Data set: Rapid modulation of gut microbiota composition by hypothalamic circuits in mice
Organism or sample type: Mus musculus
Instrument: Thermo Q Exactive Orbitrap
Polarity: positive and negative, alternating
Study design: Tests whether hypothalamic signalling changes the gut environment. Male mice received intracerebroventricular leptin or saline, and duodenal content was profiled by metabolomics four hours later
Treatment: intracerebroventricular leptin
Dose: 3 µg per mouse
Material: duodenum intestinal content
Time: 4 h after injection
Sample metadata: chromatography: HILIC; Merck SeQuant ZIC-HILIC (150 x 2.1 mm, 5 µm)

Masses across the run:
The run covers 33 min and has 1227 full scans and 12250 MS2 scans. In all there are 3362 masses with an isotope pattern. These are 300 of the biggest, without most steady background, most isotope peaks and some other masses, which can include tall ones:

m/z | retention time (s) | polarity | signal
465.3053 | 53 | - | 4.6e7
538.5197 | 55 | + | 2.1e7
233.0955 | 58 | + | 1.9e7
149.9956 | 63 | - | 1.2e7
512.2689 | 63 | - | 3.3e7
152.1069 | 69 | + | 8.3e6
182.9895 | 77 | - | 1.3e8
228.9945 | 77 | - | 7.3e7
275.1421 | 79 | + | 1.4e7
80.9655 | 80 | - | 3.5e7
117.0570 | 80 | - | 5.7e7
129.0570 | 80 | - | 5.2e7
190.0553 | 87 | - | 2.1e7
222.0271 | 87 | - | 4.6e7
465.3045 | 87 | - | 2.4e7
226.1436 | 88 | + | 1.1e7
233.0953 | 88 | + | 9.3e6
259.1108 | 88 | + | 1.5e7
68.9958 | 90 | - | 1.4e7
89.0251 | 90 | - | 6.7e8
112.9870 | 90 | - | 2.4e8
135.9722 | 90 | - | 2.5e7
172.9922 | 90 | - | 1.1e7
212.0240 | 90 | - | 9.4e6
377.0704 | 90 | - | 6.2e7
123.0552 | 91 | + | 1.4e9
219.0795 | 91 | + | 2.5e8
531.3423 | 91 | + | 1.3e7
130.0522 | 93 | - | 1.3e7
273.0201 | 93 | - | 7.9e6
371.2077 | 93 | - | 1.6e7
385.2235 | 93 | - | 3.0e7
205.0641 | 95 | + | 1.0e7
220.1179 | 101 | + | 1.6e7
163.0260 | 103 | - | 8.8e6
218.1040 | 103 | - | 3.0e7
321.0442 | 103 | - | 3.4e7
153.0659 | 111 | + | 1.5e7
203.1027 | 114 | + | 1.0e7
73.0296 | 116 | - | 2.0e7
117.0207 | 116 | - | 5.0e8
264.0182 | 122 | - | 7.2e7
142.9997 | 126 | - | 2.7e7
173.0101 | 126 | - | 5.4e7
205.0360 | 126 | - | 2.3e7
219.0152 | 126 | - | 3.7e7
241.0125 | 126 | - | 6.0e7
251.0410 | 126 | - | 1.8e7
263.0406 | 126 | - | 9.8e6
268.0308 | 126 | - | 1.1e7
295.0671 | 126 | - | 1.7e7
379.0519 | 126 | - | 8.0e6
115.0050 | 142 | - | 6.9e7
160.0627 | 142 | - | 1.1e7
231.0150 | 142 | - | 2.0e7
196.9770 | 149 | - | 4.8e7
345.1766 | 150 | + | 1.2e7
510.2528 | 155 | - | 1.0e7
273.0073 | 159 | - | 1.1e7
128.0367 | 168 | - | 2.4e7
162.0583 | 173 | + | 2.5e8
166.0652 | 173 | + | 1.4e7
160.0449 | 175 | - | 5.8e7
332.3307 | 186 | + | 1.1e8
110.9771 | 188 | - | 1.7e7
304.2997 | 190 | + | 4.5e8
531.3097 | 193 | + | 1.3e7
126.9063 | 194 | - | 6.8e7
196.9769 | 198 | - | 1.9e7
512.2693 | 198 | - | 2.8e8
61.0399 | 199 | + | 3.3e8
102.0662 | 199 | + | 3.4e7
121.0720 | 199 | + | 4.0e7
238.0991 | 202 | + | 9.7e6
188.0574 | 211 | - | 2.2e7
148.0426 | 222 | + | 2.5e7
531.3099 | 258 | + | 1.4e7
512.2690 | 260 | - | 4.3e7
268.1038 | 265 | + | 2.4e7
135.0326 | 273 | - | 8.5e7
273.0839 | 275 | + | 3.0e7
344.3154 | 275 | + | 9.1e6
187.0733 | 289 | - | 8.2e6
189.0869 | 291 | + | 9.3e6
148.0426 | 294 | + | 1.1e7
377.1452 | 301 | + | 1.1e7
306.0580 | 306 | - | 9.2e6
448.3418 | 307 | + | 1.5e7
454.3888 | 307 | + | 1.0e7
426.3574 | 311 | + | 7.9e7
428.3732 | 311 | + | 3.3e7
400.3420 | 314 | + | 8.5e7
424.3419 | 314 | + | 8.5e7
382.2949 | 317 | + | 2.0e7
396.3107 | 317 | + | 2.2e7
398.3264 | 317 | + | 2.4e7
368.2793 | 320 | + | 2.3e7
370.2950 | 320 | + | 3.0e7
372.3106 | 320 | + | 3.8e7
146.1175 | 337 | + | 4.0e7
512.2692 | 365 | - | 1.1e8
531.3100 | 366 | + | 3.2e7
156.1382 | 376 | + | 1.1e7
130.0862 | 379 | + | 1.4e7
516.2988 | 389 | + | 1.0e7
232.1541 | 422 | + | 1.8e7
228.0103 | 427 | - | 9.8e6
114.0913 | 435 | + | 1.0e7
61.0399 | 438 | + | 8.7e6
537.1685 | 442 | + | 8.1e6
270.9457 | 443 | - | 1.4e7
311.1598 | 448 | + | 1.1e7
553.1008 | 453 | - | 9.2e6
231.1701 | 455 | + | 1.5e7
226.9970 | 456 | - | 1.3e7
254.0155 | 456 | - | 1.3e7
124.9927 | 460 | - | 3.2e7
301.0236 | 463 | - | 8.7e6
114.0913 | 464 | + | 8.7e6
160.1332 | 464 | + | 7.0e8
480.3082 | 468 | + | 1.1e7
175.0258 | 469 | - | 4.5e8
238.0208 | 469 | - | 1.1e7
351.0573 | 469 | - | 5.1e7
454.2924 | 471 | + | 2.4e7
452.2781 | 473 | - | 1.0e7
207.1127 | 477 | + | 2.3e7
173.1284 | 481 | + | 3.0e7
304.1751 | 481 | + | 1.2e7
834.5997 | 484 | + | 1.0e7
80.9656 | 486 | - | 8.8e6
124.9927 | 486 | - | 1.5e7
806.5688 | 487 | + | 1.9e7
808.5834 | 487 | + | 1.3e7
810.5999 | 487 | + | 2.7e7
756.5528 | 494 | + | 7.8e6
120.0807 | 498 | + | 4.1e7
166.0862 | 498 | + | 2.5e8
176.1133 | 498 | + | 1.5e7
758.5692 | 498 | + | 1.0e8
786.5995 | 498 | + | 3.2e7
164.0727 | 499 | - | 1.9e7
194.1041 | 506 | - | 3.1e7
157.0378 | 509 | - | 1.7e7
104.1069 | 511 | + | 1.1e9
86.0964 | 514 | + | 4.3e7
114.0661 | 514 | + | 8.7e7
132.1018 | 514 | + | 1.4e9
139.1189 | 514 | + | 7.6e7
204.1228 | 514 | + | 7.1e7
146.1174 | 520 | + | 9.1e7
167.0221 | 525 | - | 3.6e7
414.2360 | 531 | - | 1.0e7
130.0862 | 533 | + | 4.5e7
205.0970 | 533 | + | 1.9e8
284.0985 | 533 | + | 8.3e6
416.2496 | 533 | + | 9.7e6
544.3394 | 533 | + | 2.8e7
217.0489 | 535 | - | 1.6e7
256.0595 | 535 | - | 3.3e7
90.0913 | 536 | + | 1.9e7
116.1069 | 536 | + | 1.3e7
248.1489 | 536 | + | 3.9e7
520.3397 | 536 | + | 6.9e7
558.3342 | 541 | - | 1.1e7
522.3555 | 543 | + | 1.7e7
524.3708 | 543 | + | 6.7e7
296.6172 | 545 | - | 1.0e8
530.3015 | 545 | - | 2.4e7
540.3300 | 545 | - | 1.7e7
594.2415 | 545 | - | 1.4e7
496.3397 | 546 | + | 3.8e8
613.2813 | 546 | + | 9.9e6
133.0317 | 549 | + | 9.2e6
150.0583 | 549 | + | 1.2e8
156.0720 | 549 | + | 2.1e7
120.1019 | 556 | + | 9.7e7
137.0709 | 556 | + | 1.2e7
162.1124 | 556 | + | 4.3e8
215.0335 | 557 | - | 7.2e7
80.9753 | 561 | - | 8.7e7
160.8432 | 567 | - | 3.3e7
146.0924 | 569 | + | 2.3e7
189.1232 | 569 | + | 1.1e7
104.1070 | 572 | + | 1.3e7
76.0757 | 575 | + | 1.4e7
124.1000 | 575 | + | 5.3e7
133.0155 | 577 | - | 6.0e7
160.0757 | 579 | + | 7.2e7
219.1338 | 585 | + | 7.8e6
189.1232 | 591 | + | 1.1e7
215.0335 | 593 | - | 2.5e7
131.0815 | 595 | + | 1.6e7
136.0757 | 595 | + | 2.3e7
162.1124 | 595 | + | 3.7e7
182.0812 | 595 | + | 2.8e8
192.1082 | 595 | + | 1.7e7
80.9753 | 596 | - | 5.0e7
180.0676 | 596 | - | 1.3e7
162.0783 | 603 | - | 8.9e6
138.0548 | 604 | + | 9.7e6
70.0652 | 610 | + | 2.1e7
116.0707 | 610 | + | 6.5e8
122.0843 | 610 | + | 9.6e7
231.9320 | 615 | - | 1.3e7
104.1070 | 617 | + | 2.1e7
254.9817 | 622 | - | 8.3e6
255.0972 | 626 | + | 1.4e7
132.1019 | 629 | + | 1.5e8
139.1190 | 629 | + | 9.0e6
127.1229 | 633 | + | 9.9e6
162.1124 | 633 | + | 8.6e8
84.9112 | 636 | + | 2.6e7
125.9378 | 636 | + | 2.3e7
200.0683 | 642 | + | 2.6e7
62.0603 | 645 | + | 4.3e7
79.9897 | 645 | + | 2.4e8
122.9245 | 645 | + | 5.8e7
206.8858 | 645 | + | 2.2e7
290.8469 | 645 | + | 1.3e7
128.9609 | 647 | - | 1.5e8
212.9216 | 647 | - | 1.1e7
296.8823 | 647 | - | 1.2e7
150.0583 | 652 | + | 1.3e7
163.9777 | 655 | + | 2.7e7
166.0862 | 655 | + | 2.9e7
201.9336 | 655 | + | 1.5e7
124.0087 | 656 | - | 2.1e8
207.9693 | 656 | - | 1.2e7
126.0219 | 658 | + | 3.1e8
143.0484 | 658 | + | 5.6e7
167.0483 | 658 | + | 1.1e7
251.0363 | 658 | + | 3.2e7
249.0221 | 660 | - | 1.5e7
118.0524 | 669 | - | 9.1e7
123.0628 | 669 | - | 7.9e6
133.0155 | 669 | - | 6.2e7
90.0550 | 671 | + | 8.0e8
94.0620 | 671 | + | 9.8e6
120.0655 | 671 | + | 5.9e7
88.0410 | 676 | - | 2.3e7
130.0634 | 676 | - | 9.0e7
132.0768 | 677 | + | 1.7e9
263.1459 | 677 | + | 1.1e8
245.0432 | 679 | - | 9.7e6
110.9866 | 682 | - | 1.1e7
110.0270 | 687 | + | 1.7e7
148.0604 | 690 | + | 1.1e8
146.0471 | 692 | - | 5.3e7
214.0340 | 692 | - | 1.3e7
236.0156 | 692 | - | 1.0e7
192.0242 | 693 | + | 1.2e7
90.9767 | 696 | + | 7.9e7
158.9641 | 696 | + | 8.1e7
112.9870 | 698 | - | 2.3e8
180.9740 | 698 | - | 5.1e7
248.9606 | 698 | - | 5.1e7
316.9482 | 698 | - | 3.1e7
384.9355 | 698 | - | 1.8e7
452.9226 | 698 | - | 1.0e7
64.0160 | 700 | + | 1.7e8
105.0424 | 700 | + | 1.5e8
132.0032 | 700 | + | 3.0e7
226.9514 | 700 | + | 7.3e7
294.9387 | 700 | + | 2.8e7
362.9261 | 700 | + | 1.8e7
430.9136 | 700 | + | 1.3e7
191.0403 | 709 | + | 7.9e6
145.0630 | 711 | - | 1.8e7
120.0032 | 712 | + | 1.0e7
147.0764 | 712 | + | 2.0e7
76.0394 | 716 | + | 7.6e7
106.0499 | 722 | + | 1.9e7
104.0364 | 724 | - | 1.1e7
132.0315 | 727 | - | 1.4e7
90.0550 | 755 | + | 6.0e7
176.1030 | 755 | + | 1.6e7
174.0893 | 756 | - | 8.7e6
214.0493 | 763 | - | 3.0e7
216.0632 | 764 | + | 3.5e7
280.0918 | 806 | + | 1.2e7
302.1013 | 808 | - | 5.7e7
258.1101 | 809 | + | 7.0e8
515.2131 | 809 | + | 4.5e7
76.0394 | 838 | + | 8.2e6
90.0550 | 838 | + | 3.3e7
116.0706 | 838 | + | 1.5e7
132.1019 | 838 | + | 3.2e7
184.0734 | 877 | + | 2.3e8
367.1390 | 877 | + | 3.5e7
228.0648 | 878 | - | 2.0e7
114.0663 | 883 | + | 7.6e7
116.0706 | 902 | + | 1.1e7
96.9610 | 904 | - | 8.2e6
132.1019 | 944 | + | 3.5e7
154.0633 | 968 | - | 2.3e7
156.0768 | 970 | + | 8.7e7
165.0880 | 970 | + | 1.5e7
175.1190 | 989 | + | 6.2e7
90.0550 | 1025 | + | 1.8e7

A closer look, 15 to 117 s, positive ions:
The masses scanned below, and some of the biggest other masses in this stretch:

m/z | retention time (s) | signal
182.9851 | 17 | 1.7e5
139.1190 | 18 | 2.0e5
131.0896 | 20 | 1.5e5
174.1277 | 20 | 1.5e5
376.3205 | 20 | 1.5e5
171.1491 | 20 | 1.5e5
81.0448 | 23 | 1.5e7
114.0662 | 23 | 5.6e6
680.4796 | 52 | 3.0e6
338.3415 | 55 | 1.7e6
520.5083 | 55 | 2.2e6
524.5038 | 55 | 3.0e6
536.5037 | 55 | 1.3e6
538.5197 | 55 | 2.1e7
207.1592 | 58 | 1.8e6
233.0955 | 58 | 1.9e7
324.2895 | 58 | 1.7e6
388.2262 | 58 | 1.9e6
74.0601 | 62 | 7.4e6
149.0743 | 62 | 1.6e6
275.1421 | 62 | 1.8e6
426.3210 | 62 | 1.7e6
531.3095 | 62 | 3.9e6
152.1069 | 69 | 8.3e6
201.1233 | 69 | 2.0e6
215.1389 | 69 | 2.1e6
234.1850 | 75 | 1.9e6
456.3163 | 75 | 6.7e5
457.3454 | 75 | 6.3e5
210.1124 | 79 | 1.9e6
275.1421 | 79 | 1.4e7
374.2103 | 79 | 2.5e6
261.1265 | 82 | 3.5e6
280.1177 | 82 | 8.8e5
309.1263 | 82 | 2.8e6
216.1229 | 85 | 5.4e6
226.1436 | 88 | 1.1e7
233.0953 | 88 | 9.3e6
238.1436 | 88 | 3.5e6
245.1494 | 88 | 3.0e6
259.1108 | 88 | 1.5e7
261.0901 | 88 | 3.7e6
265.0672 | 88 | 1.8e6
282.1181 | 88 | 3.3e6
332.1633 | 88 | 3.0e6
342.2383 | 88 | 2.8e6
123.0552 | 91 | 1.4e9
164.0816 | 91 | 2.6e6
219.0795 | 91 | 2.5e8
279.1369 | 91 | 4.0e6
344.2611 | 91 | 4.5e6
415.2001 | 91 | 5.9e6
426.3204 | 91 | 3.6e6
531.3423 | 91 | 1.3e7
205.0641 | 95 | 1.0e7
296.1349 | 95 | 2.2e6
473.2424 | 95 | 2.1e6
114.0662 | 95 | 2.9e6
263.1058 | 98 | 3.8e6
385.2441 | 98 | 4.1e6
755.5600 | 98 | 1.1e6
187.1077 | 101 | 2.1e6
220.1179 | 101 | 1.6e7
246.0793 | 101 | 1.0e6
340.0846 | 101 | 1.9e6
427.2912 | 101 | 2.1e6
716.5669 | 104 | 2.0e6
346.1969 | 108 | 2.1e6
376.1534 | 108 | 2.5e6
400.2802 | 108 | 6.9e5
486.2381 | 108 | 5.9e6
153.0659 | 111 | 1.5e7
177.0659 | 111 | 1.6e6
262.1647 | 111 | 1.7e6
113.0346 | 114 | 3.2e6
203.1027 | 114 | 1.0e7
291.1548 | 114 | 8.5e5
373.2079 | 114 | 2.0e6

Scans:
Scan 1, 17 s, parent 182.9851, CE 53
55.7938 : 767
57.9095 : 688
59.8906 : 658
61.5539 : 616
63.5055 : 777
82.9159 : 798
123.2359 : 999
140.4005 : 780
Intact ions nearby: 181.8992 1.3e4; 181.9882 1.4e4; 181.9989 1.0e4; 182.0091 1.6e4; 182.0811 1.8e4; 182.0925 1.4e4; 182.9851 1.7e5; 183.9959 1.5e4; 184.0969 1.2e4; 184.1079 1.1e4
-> Reads as inorganic or metal-containing ion. This scan alone may not settle the call.

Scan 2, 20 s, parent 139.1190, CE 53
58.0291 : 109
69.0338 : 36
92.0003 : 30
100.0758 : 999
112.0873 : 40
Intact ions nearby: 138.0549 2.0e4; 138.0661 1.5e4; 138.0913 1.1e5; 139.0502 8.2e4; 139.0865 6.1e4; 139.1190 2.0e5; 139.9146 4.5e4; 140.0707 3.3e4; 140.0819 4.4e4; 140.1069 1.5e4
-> Unassigned. The spectrum may be mixed.

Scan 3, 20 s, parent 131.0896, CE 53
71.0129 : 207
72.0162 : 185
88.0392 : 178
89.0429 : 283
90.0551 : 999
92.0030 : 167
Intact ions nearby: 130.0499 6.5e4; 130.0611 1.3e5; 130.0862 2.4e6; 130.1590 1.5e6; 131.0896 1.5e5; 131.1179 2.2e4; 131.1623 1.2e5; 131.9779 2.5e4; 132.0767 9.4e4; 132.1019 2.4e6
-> Likely formula C6H11NO2 ([M+H]+, ion C6H12NO2+). What was isolated is the M+1 isotope of that ion. The spectrum may be mixed.

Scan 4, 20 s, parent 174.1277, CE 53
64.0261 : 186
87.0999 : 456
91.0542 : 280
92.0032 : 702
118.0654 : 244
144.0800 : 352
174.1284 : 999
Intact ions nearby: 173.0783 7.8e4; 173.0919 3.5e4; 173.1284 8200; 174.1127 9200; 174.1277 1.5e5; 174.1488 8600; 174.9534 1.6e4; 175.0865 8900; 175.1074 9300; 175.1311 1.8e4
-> Ion formula C12H16N+; adduct and structure open.

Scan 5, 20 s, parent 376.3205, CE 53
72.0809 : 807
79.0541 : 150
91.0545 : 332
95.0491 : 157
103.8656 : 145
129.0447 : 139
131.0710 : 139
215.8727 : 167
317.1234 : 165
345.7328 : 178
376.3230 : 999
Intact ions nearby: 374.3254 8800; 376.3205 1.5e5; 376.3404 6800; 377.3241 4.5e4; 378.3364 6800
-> Likely formula C24H41NO2 ([M+H]+, ion C24H42NO2+). This scan alone may not settle the call.
Peak formulas, by exact mass:
- 72.0809 = C4H10N+
- 79.0541 = C6H7+
- 91.0545 = C7H7+
- 95.0491 = C6H7O+
- 376.3230 = C24H42NO2+ (precursor)
Candidates for C24H41NO2 [M+H]+, with the chance of each:
- CCCCCC=CCC=CCC=CCC=CCCCC(=O)OCCN(C)C: 44%
- CCCCCCC#CC1CCCC1CC=CCCCC(=O)OCCN(C)C: 13%
- N-(4-hydroxybutyl)icosa-5,8,11,14-tetraenamide, CCCCCC=CCC=CCC=CCC=CCCCC(=O)NCCCCO: 6%
- other: 37%

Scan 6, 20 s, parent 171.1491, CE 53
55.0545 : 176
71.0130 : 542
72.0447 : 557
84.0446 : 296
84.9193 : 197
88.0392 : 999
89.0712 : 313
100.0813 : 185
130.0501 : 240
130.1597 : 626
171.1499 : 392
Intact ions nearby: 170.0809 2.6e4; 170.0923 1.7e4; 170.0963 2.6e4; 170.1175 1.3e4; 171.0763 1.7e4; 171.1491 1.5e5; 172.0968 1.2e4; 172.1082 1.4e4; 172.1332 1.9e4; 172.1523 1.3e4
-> Likely formula C9H18N2O ([M+H]+, ion C9H19N2O+). Some main peaks are unassigned, so the spectrum may be mixed.

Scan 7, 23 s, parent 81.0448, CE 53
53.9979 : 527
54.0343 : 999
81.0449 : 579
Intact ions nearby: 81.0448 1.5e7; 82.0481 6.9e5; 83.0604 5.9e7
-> Likely formula C4H4N2 ([M+H]+, ion C4H5N2+).
Peak formulas, by exact mass:
- 54.0343 = C3H4N+ (loss of HCN)
- 81.0449 = C4H5N2+ (precursor)
Candidates for C4H4N2 [M+H]+, with the chance of each:
- Pyrimidine, c1cncnc1: 29%
- Pyridazine, c1ccnnc1: 7%
- Pyrazine, c1cnccn1: 7%
- other: 57%

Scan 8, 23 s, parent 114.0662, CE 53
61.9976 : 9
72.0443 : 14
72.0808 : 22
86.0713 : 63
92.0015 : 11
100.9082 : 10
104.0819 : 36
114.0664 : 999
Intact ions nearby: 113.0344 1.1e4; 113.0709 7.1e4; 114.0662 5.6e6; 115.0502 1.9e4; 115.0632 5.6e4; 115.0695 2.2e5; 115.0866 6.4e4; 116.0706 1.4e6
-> Ion formula C4H8N3O+; adduct and structure open. This scan alone may not settle the call.

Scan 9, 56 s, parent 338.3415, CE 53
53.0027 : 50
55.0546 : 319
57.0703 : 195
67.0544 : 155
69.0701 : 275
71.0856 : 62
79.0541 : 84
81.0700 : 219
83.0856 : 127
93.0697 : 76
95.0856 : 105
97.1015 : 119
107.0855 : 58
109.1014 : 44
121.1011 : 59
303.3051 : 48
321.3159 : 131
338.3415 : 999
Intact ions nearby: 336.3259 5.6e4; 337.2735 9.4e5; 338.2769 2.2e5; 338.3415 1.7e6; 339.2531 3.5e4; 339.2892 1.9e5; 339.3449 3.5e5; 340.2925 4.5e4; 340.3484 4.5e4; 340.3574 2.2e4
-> Ion formula C22H44NO+; adduct and structure open.
Peak formulas, by exact mass:
- 53.0027 = C3HO+
- 55.0546 = C4H7+
- 57.0703 = C4H9+
- 67.0544 = C5H7+
- 69.0701 = C5H9+
- 71.0856 = C5H11+
- 79.0541 = C6H7+
- 81.0700 = C6H9+
- 83.0856 = C6H11+
- 93.0697 = C7H9+
- 95.0856 = C7H11+
- 97.1015 = C7H13+
- 107.0855 = C8H11+
- 109.1014 = C8H13+
- 121.1011 = C9H13+
- 303.3051 = C22H39+ (loss of H2O + NH3)
- 321.3159 = C22H41O+ (loss of NH3)
- 338.3415 = C22H44NO+ (precursor)

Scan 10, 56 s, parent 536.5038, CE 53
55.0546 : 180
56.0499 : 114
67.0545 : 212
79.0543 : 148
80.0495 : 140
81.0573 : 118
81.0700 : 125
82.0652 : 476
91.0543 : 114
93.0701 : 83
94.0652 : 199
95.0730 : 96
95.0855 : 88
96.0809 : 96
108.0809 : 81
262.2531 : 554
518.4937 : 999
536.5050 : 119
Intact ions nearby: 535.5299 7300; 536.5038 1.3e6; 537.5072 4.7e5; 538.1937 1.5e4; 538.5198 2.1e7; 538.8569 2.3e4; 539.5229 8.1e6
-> Likely formula C34H65NO3 ([M+H]+, ion C34H66NO3+).
Peak formulas, by exact mass:
- 55.0546 = C4H7+
- 56.0499 = C3H6N+
- 67.0545 = C5H7+
- 79.0543 = C6H7+
- 80.0495 = C5H6N+
- 81.0700 = C6H9+
- 82.0652 = C5H8N+
- 91.0543 = C7H7+
- 93.0701 = C7H9+
- 94.0652 = C6H8N+
- 95.0855 = C7H11+
- 96.0809 = C6H10N+
- 108.0809 = C7H10N+
- 262.2531 = C18H32N+
- 518.4937 = C34H64NO2+ (loss of H2O)
- 536.5050 = C34H66NO3+ (precursor)

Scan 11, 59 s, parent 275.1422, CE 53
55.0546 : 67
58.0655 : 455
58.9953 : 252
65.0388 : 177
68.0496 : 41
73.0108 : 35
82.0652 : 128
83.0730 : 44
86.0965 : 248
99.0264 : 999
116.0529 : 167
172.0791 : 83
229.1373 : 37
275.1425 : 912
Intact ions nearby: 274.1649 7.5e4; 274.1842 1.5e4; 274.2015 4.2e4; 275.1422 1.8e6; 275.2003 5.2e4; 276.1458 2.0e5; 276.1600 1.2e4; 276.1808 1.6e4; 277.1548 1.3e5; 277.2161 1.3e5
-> Likely formula C12H22N2O3S ([M+H]+, ion C12H23N2O3S+).
Peak formulas, by exact mass:
- 55.0546 = C4H7+
- 58.0655 = C3H8N+
- 58.9953 = C2H3S+
- 65.0388 = C5H5+
- 68.0496 = C4H6N+
- 82.0652 = C5H8N+
- 86.0965 = C5H12N+
- 99.0264 = C5H7S+
- 116.0529 = C5H10NS+
- 172.0791 = C8H14NOS+
- 275.1425 = C12H23N2O3S+ (precursor)
Candidates for C12H22N2O3S [M+H]+, with the chance of each:
- CCC(C)C(NC(=O)C1CSC(C)(C)N1)C(=O)O (in silico): 12%
- CC(C)CC(NC(=O)C1CSC(C)(C)N1)C(=O)O (in silico): 6%
- other: 82%

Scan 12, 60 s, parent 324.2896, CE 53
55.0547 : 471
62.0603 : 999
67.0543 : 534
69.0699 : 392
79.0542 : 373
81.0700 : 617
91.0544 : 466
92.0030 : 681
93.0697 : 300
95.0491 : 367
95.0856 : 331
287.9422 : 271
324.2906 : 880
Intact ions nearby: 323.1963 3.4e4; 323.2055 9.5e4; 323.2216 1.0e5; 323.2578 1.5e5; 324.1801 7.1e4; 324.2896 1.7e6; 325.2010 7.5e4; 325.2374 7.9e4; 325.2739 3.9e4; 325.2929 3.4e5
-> Level 3: NAE 18:2 | C20H37NO2 | [M+H]+. The chain is known only by its carbons and double bonds.
Peak formulas, by exact mass:
- 55.0547 = C4H7+
- 62.0603 = C2H8NO+
- 67.0543 = C5H7+
- 69.0699 = C5H9+
- 79.0542 = C6H7+
- 81.0700 = C6H9+
- 91.0544 = C7H7+
- 93.0697 = C7H9+
- 95.0491 = C6H7O+
- 95.0856 = C7H11+
- 324.2906 = C20H38NO2+ (precursor)

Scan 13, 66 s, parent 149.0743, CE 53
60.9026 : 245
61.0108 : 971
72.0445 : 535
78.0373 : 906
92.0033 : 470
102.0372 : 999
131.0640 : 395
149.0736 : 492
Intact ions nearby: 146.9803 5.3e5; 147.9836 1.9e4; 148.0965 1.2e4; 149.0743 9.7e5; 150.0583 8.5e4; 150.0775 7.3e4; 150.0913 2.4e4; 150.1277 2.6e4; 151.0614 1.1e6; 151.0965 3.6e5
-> Ion formula C5H13N2OS+; adduct and structure open.
Peak formulas, by exact mass:
- 61.0108 = C2H5S+ (loss of C3H8N2O)
- 72.0445 = C3H6NO+ (loss of C2H7NS)
- 78.0373 = C2H8NS+ (loss of C3H5NO)
- 102.0372 = C4H8NS+ (loss of CH5NO)
- 131.0640 = C5H11N2S+ (loss of H2O)
- 149.0736 = C5H13N2OS+ (precursor)

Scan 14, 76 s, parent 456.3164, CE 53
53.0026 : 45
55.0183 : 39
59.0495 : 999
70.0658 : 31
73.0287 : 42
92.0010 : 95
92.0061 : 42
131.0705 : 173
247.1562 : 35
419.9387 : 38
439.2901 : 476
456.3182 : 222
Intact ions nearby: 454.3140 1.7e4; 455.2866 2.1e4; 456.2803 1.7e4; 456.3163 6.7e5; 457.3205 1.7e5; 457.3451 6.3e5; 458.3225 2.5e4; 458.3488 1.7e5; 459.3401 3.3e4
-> Ion formula probably C21H46NO9+.
Peak formulas, by exact mass:
- 53.0026 = C3HO+
- 59.0495 = C3H7O+
- 73.0287 = C3H5O2+
- 131.0705 = C6H11O3+
- 439.2901 = C21H43O9+ (loss of NH3)
- 456.3182 = C21H46NO9+ (precursor)
Candidates for C21H42O9 [M+NH4]+, with the chance of each:
- CC(O)COC(C)COC(C)COC(C)COC(C)COC(C)COCCC(=O)O: 7%
- CCCCOCCOCCOCCOCCOCCOCCOCCC(=O)OCC: 4%
- other: 89%

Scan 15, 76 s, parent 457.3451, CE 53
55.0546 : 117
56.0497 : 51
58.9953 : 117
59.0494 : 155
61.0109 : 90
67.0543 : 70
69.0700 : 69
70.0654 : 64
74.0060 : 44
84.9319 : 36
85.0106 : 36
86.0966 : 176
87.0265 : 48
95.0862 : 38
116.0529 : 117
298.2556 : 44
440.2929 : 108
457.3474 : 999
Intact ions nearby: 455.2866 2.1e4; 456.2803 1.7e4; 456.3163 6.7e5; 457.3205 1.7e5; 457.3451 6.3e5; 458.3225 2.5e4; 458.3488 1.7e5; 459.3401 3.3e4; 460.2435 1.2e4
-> Fragments with one fitting formula: 86.0966 C5H12N+, 70.0654 C4H8N+, 69.0700 C5H9+, 67.0543 C5H7+, 59.0494 C3H7O+, 56.0497 C3H6N+, 55.0546 C4H7+. Commonly read as 86.0966 (leucine or isoleucine immonium), 70.0654 (proline immonium), though other structures fit. Tentative formulas, best first: C25H49N2O3S+, score 0.12.

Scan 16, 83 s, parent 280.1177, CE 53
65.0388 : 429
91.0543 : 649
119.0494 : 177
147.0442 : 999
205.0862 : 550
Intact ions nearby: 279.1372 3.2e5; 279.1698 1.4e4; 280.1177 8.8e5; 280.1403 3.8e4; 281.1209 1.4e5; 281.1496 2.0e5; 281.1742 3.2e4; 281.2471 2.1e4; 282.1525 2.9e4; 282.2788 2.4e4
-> Ion formula probably C14H18NO5+. Another ion of the same compound would help confirm this.
Peak formulas, by exact mass:
- 65.0388 = C5H5+
- 91.0543 = C7H7+
- 119.0494 = C8H7O+
- 147.0442 = C9H7O2+
- 205.0862 = C12H13O3+ (loss of C2H5NO2)

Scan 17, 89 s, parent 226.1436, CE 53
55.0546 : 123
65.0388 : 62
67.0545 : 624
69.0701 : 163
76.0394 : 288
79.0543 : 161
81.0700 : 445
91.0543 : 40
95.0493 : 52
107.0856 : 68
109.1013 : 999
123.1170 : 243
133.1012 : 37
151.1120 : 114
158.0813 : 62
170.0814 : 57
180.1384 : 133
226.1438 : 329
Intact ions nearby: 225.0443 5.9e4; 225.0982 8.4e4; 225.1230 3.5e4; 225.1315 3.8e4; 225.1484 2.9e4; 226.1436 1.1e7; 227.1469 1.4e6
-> Level 3: related to the [M+H-H2O]+ ion of 3-hydroxy-4-decenoic acid, CCCCCC=CC(O)CC(=O)O, with +C2H3NO (+57.0215 Da). That gives C12H20NO3+. The link is tentative.
Peak formulas, by exact mass:
- 55.0546 = C4H7+
- 65.0388 = C5H5+
- 67.0545 = C5H7+
- 69.0701 = C5H9+
- 79.0543 = C6H7+
- 81.0700 = C6H9+
- 91.0543 = C7H7+
- 95.0493 = C6H7O+
- 107.0856 = C8H11+
- 109.1013 = C8H13+
- 123.1170 = C9H15+
- 133.1012 = C10H13+ (loss of C2H7NO3)
- 151.1120 = C10H15O+ (loss of C2H5NO2)
- 158.0813 = C7H12NO3+ (loss of C5H8)
- 170.0814 = C8H12NO3+ (loss of C4H8)
- 180.1384 = C11H18NO+ (loss of CH2O2)
- 226.1438 = C12H20NO3+ (precursor)

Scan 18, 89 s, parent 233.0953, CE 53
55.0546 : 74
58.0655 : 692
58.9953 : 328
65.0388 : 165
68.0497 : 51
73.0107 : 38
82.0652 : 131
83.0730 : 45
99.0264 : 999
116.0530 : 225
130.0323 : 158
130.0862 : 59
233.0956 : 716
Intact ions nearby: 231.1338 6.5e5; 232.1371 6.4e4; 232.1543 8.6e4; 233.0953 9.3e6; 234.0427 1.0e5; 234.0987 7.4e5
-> Likely formula C9H16N2O3S ([M+H]+, ion C9H17N2O3S+).
Peak formulas, by exact mass:
- 55.0546 = C4H7+
- 58.0655 = C3H8N+
- 58.9953 = C2H3S+
- 65.0388 = C5H5+
- 68.0497 = C4H6N+
- 82.0652 = C5H8N+
- 99.0264 = C5H7S+
- 116.0530 = C5H10NS+
- 130.0323 = C5H8NOS+
- 130.0862 = C6H12NO2+
- 233.0956 = C9H17N2O3S+ (precursor)
Candidates for C9H16N2O3S [M+H]+, with the chance of each:
- COC(=O)CNC(=O)C1CSC(C)(C)N1: 17%
- CC(NC(=O)C1CSC(C)(C)N1)C(=O)O (in silico): 13%
- other: 70%

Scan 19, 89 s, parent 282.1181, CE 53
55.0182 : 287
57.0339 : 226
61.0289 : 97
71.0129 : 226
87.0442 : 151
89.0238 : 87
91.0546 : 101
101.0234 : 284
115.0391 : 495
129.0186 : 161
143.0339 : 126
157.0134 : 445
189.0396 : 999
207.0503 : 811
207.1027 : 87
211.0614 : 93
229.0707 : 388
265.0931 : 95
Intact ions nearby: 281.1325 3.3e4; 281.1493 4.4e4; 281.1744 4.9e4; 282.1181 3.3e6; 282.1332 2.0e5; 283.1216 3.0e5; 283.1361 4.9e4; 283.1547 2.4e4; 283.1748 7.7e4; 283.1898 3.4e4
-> Likely formula C10H16O8 ([M+NH4]+, ion C10H20NO8+).
Peak formulas, by exact mass:
- 55.0182 = C3H3O+
- 57.0339 = C3H5O+
- 61.0289 = C2H5O2+
- 71.0129 = C3H3O2+
- 87.0442 = C4H7O2+
- 89.0238 = C3H5O3+
- 91.0546 = C7H7+
- 101.0234 = C4H5O3+
- 115.0391 = C5H7O3+
- 129.0186 = C5H5O4+
- 143.0339 = C6H7O4+
- 189.0396 = C7H9O6+
- 207.0503 = C7H11O7+ (loss of C3H9NO)
- 229.0707 = C10H13O6+ (loss of 2 H2O + NH3)

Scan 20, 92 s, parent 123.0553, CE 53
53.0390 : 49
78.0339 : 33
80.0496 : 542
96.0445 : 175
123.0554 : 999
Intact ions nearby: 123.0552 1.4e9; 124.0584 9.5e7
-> C6H6N2O, seen as [M+H]+. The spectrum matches Nicotinamide, NC(=O)c1cccnc1 (MSI level 2).
Peak formulas, by exact mass:
- 53.0390 = C4H5+ (loss of C2H2N2O)
- 78.0339 = C5H4N+ (loss of CH3NO)
- 80.0496 = C5H6N+ (loss of HNCO)
- 96.0445 = C5H6NO+ (loss of HCN)
- 123.0554 = C6H7N2O+ (precursor)

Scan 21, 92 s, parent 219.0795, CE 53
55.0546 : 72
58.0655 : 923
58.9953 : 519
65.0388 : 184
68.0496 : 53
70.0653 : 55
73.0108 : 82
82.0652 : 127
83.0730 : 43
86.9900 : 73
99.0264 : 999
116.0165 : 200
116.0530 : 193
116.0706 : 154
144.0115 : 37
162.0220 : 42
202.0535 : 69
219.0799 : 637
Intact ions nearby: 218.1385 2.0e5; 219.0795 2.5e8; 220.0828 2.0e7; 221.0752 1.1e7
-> Ion formula C8H15N2O3S+; adduct and structure open.
Peak formulas, by exact mass:
- 55.0546 = C4H7+
- 58.0655 = C3H8N+
- 58.9953 = C2H3S+
- 65.0388 = C5H5+
- 68.0496 = C4H6N+
- 70.0653 = C4H8N+
- 73.0108 = C3H5S+
- 82.0652 = C5H8N+
- 86.9900 = C3H3OS+
- 99.0264 = C5H7S+
- 116.0165 = C4H6NOS+
- 116.0530 = C5H10NS+
- 116.0706 = C5H10NO2+
- 162.0220 = C5H8NO3S+ (loss of C3H7N)
- 202.0535 = C8H12NO3S+ (loss of NH3)
- 219.0799 = C8H15N2O3S+ (precursor)

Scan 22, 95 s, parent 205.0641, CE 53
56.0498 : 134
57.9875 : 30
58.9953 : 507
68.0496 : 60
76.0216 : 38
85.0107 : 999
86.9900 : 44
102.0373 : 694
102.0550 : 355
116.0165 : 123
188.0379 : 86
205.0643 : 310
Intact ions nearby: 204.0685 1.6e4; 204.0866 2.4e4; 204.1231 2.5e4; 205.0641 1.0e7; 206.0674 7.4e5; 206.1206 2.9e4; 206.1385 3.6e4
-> Likely formula C7H12N2O3S ([M+H]+, ion C7H13N2O3S+).
Peak formulas, by exact mass:
- 56.0498 = C3H6N+
- 58.9953 = C2H3S+
- 68.0496 = C4H6N+
- 85.0107 = C4H5S+
- 86.9900 = C3H3OS+
- 102.0373 = C4H8NS+
- 102.0550 = C4H8NO2+
- 116.0165 = C4H6NOS+ (loss of C3H7NO2)
- 188.0379 = C7H10NO3S+ (loss of NH3)
- 205.0643 = C7H13N2O3S+ (precursor)
Candidates for C7H12N2O3S [M+H]+, with the chance of each:
- 2-[(2-methyl-1,3-thiazolidine-4-carbonyl)amino]acetic acid, CC1NC(C(=O)NCC(=O)O)CS1: 24%
- C=CSCC(N)C(=O)NCC(=O)O (in silico): 4%
- other: 72%

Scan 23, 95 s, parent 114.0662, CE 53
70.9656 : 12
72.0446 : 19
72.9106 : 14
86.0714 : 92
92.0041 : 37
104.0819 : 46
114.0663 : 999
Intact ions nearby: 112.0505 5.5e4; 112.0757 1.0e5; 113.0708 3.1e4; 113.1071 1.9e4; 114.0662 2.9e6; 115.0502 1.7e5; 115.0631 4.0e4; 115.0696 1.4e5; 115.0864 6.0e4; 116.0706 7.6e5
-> Ion formula C4H8N3O+; adduct and structure open.
Peak formulas, by exact mass:
- 72.0446 = C3H6NO+ (loss of CH2N2)
- 86.0714 = C3H8N3+ (loss of CO)
- 114.0663 = C4H8N3O+ (precursor)
Candidates, with the chance of each:
- Creatinine, Cn1cc(O)nc1N as [M+H]+: 13%
- Creatine, CN(CC(=O)O)C(=N)N as [M+H-H2O]+: 8%
- other: 79%

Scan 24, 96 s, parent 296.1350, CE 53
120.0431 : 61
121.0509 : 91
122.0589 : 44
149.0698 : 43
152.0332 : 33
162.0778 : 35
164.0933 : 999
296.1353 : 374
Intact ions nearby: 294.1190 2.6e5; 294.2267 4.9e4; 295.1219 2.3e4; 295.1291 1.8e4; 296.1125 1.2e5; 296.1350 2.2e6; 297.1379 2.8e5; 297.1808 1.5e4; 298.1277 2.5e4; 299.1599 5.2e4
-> [M+H]+ of N6,N6-Dimethyladenosine (C12H17N5O4); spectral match. CN(C)c1ncnc2c1ncn2C1OC(CO)C(O)C1O.
Peak formulas, by exact mass:
- 121.0509 = C5H5N4+
- 162.0778 = C7H8N5+
- 164.0933 = C7H10N5+
- 296.1353 = C12H18N5O4+ (precursor)

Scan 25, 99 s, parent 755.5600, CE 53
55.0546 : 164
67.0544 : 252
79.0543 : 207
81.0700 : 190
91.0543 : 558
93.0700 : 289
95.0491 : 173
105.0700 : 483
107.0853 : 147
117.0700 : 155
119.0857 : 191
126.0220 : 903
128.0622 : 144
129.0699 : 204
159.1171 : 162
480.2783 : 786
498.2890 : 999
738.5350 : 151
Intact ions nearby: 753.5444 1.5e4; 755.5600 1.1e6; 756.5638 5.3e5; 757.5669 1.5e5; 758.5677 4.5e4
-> Losses from the precursor: NH3 to 738.5350. Fragments with one fitting formula: 159.1171 C12H15+, 129.0699 C10H9+, 119.0857 C9H11+, 117.0700 C9H9+, 107.0853 C8H11+, 105.0700 C8H9+, 95.0491 C6H7O+, 93.0700 C7H9+, 91.0543 C7H7+, 81.0700 C6H9+, 79.0543 C6H7+, 67.0544 C5H7+, 55.0546 C4H7+. Commonly read as 91.0543 (benzyl or tropylium), though other structures fit. Tentative formulas, best first: C42H79N2O7S+, score 0.20.

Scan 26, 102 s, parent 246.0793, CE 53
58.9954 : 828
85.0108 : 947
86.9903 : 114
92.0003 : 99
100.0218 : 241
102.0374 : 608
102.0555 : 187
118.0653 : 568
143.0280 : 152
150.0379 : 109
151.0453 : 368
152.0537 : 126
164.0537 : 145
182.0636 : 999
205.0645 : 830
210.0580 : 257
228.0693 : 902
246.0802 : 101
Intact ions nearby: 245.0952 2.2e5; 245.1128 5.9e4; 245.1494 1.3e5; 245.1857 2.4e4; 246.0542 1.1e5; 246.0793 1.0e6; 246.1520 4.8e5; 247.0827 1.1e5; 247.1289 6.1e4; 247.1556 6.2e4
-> Ion formula probably C10H16NO4S+. Another ion of the same compound would help confirm this.
Peak formulas, by exact mass:
- 58.9954 = C2H3S+
- 85.0108 = C4H5S+
- 86.9903 = C3H3OS+
- 100.0218 = C4H6NS+
- 102.0374 = C4H8NS+
- 102.0555 = C4H8NO2+
- 118.0653 = C8H8N+
- 150.0379 = C8H8NS+
- 151.0453 = C8H9NS+•
- 152.0537 = C8H10NS+ (loss of C2H6O4)
- 164.0537 = C9H10NS+
- 182.0636 = C9H12NOS+ (loss of CH2O2 + H2O)
- 210.0580 = C10H12NO2S+ (loss of 2 H2O)
- 228.0693 = C10H14NO3S+ (loss of H2O)
- 246.0802 = C10H16NO4S+ (precursor)

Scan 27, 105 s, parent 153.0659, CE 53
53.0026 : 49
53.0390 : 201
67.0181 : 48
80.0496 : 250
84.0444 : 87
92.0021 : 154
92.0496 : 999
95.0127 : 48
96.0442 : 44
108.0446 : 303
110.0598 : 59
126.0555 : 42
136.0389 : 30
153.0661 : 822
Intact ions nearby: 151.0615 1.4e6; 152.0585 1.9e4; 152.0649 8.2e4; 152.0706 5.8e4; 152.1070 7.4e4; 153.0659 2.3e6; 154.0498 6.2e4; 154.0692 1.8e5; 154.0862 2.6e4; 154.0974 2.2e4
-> [M+H]+ of C7H8N2O2; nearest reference Cn1ccc(=O)c(C(=N)O)c1, or a close isomer.
Peak formulas, by exact mass:
- 53.0026 = C3HO+
- 53.0390 = C4H5+
- 67.0181 = C4H3O+ (loss of C3H6N2O)
- 80.0496 = C5H6N+ (loss of C2H3NO2)
- 84.0444 = C4H6NO+ (loss of C3H3NO)
- 92.0496 = C6H6N+ (loss of CH3NO2)
- 95.0127 = C5H3O2+ (loss of C2H6N2)
- 108.0446 = C6H6NO+ (loss of CH3NO)
- 136.0389 = C7H6NO2+ (loss of NH3)
- 153.0661 = C7H9N2O2+ (precursor)

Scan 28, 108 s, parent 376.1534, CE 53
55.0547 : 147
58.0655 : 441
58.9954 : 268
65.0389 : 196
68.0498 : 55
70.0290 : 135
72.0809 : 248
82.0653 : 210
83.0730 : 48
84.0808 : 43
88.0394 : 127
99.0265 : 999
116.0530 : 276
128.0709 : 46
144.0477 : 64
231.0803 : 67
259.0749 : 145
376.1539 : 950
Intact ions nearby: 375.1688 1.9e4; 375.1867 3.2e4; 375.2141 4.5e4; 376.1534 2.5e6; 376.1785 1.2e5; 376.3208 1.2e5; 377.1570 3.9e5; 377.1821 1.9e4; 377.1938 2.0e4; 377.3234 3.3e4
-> C15H26N3O6S+ fits the precursor's mass; [M+H]+ of C15H25N3O6S. Structure not assigned.
Peak formulas, by exact mass:
- 55.0547 = C4H7+
- 58.0655 = C3H8N+
- 58.9954 = C2H3S+
- 65.0389 = C5H5+
- 68.0498 = C4H6N+
- 70.0290 = C3H4NO+
- 72.0809 = C4H10N+
- 82.0653 = C5H8N+
- 84.0808 = C5H10N+
- 88.0394 = C3H6NO2+
- 99.0265 = C5H7S+
- 116.0530 = C5H10NS+
- 128.0709 = C6H10NO2+
- 144.0477 = C6H10NOS+
- 231.0803 = C9H15N2O3S+
- 259.0749 = C10H15N2O4S+
- 376.1539 = C15H26N3O6S+ (precursor)

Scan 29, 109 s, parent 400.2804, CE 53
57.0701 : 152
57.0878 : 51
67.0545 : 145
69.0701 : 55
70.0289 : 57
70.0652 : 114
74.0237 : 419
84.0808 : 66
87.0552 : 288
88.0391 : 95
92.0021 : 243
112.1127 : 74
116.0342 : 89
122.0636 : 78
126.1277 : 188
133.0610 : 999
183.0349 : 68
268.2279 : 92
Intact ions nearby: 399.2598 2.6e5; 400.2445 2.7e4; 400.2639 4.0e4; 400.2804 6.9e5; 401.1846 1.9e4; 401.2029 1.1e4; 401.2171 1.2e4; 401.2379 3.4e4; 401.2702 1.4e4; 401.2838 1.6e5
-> Tentatively CCCCCCCCCCCCCC(=O)NCC(=O)NC(CC(N)=O)C(=O)O or a related isomer (C20H37N3O5, [M+H]+).
Peak formulas, by exact mass:
- 57.0701 = C4H9+
- 67.0545 = C5H7+
- 69.0701 = C5H9+
- 70.0289 = C3H4NO+
- 70.0652 = C4H8N+
- 74.0237 = C2H4NO2+
- 84.0808 = C5H10N+
- 87.0552 = C3H7N2O+
- 88.0391 = C3H6NO2+
- 112.1127 = C7H14N+
- 116.0342 = C4H6NO3+
- 126.1277 = C8H16N+
- 133.0610 = C4H9N2O3+
- 268.2279 = C16H30NO2+

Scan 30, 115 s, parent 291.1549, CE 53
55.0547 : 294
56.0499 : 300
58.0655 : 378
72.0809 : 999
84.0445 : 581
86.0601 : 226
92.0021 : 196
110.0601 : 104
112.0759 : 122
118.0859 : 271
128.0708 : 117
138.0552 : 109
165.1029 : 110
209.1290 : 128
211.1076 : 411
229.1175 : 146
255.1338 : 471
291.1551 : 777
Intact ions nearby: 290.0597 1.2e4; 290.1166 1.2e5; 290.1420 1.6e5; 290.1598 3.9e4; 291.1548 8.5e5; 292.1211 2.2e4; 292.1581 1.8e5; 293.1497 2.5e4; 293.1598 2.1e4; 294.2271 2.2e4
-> Ion formula probably C12H23N2O6+.
Peak formulas, by exact mass:
- 55.0547 = C4H7+
- 56.0499 = C3H6N+
- 58.0655 = C3H8N+
- 72.0809 = C4H10N+
- 84.0445 = C4H6NO+
- 86.0601 = C4H8NO+
- 110.0601 = C6H8NO+
- 112.0759 = C6H10NO+
- 118.0859 = C5H12NO2+
- 128.0708 = C6H10NO2+
- 138.0552 = C7H8NO2+
- 165.1029 = C9H13N2O+
- 209.1290 = C11H17N2O2+
- 211.1076 = C10H15N2O3+
- 255.1338 = C12H19N2O4+ (loss of 2 H2O)
- 291.1551 = C12H23N2O6+ (precursor)

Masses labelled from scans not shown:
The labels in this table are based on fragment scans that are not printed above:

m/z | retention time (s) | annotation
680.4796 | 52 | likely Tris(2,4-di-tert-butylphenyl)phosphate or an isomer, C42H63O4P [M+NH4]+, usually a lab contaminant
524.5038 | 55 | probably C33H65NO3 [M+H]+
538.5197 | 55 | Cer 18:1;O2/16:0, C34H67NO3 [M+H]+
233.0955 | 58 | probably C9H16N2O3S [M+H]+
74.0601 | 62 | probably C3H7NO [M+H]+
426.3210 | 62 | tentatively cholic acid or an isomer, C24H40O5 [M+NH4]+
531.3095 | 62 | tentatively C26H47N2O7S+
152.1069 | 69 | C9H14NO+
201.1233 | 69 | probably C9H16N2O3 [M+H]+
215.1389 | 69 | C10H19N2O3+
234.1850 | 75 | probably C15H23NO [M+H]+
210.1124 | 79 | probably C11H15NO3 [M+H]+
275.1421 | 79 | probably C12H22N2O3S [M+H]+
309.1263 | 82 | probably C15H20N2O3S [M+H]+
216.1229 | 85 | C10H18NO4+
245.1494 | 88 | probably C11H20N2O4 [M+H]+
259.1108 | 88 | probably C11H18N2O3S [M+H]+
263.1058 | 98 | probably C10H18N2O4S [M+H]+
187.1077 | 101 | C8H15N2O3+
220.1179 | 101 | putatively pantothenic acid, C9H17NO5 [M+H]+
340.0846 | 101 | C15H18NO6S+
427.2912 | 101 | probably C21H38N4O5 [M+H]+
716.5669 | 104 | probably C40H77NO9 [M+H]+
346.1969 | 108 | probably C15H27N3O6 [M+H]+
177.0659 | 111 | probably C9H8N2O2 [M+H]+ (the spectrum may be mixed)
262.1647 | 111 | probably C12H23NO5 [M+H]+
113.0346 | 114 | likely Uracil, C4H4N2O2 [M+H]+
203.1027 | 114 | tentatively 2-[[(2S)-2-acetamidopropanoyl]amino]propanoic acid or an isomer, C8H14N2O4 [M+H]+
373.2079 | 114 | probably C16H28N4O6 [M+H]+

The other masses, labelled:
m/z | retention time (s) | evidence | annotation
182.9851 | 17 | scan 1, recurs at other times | probably an inorganic or metal-containing ion (perhaps background, or a peak's tail)
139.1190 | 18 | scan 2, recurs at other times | unlabelled (perhaps background, or a peak's tail)
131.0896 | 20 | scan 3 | perhaps an isotope peak of C6H12NO2+
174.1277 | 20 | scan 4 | probably C12H16N+
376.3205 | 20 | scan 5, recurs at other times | probably C24H41NO2 [M+H]+ (perhaps background, or a peak's tail)
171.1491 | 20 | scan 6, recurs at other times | probably C9H18N2O [M+H]+ (the spectrum may be mixed) (perhaps background, or a peak's tail)
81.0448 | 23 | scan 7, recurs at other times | probably C4H4N2 [M+H]+ (perhaps background, or a peak's tail)
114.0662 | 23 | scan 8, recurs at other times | probably C4H8N3O+ (perhaps background, or a peak's tail)
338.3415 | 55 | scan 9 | C22H44NO+
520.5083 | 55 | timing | probably [M+H-H2O]+ of the molecule that gives 538.5197 (Cer 18:1;O2/16:0)
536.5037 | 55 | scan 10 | probably C34H65NO3 [M+H]+
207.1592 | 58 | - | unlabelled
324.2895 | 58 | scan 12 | NAE 18:2, C20H37NO2 [M+H]+
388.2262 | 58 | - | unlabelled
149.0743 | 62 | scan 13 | C5H13N2OS+
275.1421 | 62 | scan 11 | probably C12H22N2O3S [M+H]+
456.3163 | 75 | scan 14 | tentatively C21H46NO9+
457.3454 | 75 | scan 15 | unlabelled
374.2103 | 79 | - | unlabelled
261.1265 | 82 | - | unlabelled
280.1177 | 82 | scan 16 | tentatively C14H18NO5+
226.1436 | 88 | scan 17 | C12H20NO3+
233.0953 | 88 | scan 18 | probably C9H16N2O3S [M+H]+
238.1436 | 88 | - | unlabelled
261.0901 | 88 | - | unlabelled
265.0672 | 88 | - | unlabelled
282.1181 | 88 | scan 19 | probably C10H16O8 [M+NH4]+
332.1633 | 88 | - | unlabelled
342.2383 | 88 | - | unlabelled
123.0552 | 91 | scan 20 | putatively Nicotinamide, C6H6N2O [M+H]+
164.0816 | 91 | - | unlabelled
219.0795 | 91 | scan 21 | C8H15N2O3S+
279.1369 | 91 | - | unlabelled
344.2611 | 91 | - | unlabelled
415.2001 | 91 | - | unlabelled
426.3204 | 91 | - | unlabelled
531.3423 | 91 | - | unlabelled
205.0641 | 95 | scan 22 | probably C7H12N2O3S [M+H]+
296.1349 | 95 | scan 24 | putatively N6,N6-Dimethyladenosine, C12H17N5O4 [M+H]+
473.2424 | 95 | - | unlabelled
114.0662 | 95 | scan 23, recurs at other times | C4H8N3O+ (perhaps background, or a peak's tail)
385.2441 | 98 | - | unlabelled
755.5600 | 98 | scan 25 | unlabelled
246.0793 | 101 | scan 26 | tentatively C10H16NO4S+
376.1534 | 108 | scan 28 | probably C15H25N3O6S [M+H]+
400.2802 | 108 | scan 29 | tentatively CCCCCCCCCCCCCC(=O)NCC(=O)NC(CC(N)=O)C(=O)O or an isomer, C20H37N3O5 [M+H]+
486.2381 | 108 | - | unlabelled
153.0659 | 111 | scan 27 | tentatively Cn1ccc(=O)c(C(=N)O)c1 or an isomer, C7H8N2O2 [M+H]+
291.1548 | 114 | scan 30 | tentatively C12H23N2O6+

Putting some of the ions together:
- At 55 s, 2 masses probably come from one molecule, Cer 18:1;O2/16:0 (C34H67NO3): 538.5197 [M+H]+ and 520.5083 [M+H-H2O]+.